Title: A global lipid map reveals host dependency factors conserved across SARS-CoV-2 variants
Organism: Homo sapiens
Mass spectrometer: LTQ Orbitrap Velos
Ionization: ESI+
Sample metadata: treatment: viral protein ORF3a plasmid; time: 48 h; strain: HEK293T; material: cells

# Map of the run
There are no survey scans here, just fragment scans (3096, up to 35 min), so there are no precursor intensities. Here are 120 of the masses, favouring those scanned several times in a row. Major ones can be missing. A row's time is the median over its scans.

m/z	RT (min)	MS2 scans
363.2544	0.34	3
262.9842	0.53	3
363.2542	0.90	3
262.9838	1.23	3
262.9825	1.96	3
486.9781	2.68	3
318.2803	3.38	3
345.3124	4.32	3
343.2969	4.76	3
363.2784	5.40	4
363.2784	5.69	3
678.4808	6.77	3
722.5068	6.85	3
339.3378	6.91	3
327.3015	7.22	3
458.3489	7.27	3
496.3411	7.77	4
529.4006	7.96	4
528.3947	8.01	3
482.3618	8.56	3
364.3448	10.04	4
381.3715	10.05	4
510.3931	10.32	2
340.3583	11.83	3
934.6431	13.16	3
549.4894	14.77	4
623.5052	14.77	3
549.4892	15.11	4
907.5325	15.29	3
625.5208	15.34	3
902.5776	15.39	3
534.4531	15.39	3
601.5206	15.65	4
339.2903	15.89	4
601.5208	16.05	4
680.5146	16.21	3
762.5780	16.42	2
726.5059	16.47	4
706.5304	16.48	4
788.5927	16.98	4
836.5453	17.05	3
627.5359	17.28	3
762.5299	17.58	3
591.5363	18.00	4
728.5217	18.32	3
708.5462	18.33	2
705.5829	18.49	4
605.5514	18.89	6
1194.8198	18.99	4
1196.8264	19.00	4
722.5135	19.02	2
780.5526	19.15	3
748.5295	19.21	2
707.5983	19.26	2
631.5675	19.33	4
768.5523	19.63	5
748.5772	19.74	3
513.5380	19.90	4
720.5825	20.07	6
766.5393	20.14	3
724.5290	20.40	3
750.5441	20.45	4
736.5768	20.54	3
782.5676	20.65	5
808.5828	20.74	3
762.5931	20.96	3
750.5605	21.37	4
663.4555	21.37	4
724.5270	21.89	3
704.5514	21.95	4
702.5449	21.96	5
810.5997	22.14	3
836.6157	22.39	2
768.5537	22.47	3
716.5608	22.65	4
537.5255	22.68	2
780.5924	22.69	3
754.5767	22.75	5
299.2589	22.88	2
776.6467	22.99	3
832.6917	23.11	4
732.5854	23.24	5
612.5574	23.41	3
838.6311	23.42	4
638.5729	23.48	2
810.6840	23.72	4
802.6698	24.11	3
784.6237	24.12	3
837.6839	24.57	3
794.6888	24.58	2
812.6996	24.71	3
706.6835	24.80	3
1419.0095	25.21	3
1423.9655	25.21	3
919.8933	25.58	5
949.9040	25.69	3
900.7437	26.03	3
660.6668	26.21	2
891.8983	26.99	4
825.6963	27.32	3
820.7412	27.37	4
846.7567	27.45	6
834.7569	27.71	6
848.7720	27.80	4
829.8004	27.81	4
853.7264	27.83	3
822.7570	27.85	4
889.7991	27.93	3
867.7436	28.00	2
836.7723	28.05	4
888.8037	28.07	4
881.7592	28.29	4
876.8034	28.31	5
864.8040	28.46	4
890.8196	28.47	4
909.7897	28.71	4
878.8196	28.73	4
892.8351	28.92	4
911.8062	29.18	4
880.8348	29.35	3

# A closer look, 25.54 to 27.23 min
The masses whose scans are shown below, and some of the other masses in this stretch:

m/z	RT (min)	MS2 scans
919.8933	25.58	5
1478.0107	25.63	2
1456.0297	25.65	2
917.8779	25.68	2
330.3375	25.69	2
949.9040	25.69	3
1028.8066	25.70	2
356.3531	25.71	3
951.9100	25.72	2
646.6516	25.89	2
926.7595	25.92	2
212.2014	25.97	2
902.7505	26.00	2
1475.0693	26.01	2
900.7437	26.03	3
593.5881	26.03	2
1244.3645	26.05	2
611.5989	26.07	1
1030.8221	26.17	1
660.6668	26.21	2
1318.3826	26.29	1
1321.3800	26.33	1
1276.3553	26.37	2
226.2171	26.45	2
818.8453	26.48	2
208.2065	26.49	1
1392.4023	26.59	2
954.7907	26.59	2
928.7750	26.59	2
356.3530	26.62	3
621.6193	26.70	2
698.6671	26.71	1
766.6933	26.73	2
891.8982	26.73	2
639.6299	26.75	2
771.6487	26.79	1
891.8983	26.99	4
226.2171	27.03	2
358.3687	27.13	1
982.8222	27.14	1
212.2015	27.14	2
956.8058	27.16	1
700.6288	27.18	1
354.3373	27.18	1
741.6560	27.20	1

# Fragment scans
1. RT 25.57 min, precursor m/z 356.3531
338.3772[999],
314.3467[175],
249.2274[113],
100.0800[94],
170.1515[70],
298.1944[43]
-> Ion formula C22H46NO2+; adduct and structure open. Some main peaks are unassigned, so the spectrum may be mixed.

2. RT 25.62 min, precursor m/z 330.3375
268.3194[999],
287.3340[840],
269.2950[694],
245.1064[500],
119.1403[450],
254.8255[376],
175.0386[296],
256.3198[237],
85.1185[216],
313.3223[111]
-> Best ion formula, uncertain: C20H44NO2+. Some main peaks are unassigned, so the spectrum may be mixed.

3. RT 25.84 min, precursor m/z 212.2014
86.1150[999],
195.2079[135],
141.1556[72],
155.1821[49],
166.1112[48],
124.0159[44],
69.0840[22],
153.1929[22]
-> Ion formula C13H26NO+; adduct and structure open. A better scan would help confirm this. Some main peaks are unassigned, so the spectrum may be mixed.

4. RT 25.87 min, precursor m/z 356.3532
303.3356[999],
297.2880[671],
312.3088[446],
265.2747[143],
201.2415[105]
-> Ion formula C22H46NO2+; adduct and structure open. Some main peaks are unassigned, so the spectrum may be mixed.

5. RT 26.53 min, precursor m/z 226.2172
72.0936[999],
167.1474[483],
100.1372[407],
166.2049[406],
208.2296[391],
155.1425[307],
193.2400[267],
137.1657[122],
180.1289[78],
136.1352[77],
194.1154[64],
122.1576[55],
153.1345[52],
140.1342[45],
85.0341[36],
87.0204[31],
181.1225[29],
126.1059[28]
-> Best ion formula, uncertain: C14H28NO+. Some main peaks are unassigned, so the spectrum may be mixed.

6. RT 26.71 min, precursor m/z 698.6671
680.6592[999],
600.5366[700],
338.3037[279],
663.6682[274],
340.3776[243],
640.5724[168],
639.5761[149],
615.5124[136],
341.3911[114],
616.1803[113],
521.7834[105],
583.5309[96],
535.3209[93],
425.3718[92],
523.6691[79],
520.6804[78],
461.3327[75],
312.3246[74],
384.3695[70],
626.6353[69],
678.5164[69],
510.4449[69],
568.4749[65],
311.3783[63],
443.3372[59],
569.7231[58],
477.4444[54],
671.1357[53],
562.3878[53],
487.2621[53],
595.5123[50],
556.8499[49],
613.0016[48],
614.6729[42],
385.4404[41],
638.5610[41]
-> Likely the lipid Cer 43:0;O4 (C43H87NO5, [M+H]+).

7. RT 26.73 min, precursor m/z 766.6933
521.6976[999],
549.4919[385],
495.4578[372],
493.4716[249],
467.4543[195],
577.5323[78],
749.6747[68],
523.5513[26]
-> Best ion formula, uncertain: C47H92NO6+.

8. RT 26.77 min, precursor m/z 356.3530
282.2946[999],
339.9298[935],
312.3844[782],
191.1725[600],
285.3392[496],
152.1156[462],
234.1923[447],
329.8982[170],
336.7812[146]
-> Best ion formula, uncertain: C22H46NO2+. Some main peaks are unassigned, so the spectrum may be mixed.

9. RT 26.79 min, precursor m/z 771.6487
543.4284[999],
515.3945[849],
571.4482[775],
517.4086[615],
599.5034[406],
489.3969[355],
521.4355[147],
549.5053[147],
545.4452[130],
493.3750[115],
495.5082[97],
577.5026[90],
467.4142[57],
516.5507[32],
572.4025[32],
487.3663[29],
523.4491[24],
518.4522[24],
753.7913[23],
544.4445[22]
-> Best ion formula, uncertain: C47H88NaO6+. This ion alone may not settle the call. Some main peaks are unassigned, so the spectrum may be mixed.

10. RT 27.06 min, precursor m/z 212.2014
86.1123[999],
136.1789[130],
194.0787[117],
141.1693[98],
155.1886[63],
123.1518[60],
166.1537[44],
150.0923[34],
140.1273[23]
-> Best ion formula, uncertain: C13H26NO+. Some main peaks are unassigned, so the spectrum may be mixed.

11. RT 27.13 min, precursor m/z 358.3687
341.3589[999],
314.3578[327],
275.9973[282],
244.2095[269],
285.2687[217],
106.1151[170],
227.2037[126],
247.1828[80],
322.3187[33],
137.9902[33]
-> Best ion formula, uncertain: C22H48NO2+.

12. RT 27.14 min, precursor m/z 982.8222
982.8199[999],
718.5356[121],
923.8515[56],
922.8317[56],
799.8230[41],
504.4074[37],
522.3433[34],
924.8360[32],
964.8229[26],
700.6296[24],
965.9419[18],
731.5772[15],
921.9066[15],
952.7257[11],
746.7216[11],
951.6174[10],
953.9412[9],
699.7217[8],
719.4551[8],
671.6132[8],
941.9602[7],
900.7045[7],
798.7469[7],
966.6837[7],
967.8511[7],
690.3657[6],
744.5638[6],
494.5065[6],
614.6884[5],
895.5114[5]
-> Ion formula C58H113NO8P+; adduct and structure open. This ion alone may not settle the call.

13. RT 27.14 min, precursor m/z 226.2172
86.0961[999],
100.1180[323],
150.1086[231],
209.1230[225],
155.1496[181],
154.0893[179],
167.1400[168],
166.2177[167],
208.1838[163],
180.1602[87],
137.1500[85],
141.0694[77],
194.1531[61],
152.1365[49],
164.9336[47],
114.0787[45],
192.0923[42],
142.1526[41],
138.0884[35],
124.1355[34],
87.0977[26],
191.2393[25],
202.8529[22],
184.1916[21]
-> Best ion formula, uncertain: C14H28NO+.

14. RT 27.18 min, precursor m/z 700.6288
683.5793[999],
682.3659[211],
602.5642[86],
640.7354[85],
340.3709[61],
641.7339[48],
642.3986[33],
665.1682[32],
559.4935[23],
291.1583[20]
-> Best ion formula, uncertain: C42H86NO4S+. A better scan would help confirm this. Some main peaks are unassigned, so the spectrum may be mixed.

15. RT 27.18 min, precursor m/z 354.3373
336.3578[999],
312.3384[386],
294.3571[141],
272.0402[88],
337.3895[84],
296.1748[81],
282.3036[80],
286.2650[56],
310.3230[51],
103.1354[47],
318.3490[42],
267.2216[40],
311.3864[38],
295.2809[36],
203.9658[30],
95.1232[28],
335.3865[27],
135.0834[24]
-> Best ion formula, uncertain: C22H44NO2+. Some main peaks are unassigned, so the spectrum may be mixed.

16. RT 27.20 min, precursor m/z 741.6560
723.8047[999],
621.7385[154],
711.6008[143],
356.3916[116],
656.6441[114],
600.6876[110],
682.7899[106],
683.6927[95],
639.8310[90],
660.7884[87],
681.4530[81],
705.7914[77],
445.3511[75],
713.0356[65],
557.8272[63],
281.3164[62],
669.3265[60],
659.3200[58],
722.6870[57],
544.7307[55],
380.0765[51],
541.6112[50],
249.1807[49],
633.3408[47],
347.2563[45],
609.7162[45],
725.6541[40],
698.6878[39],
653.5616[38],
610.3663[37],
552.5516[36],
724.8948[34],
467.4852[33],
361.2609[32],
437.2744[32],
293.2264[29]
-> Best ion formula, uncertain: C44H89N2O4S+. This ion alone may not settle the call.

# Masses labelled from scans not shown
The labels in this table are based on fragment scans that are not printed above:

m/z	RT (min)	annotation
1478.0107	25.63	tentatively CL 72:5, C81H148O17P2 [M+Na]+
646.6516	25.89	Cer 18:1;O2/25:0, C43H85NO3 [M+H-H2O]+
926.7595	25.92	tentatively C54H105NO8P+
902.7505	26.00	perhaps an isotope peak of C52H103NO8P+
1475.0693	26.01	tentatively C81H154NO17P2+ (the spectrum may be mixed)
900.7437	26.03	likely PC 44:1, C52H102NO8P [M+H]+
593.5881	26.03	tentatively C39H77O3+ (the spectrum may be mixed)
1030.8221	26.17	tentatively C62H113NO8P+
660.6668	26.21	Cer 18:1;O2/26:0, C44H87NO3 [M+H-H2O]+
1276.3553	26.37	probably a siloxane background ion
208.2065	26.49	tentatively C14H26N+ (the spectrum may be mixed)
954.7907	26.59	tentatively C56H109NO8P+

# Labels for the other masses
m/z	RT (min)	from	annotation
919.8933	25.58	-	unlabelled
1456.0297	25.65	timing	probably [M+H]+ of the molecule that gives 1478.0107 (tentatively CL 72:5)
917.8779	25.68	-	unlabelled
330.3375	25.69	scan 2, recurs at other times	tentatively C20H44NO2+ (the spectrum may be mixed) (perhaps background, or a peak's tail)
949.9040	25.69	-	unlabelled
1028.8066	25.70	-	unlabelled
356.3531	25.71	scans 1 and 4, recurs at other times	probably C22H46NO2+ (the spectrum may be mixed) (perhaps background, or a peak's tail)
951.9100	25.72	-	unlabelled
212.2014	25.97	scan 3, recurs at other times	probably C13H26NO+ (the spectrum may be mixed) (perhaps background, or a peak's tail)
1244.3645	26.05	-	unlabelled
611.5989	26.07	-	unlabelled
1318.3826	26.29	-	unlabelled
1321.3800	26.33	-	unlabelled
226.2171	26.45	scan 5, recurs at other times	tentatively C14H28NO+ (the spectrum may be mixed) (perhaps background, or a peak's tail)
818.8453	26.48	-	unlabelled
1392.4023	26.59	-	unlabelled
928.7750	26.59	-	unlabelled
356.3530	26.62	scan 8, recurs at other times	tentatively C22H46NO2+ (the spectrum may be mixed) (perhaps background, or a peak's tail)
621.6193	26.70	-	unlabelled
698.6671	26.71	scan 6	likely Cer 43:0;O4, C43H87NO5 [M+H]+
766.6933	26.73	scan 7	tentatively C47H92NO6+
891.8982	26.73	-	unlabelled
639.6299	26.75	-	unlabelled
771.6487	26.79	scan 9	tentatively C47H88NaO6+ (the spectrum may be mixed)
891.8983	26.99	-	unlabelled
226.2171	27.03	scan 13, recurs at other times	tentatively C14H28NO+ (perhaps background, or a peak's tail)
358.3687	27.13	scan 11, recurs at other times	tentatively C22H48NO2+ (perhaps background, or a peak's tail)
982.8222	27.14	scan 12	probably C58H113NO8P+
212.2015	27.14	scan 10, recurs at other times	tentatively C13H26NO+ (the spectrum may be mixed) (perhaps background, or a peak's tail)
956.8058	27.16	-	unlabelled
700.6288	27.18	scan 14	tentatively C42H86NO4S+ (the spectrum may be mixed)
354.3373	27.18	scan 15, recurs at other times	tentatively C22H44NO2+ (the spectrum may be mixed) (perhaps background, or a peak's tail)
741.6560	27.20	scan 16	tentatively C44H89N2O4S+

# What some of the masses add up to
- At 25.63 min, 2 masses probably come from one molecule, tentatively CL 72:5 (C81H148O17P2): 1478.0107 [M+Na]+ and 1456.0297 [M+H]+.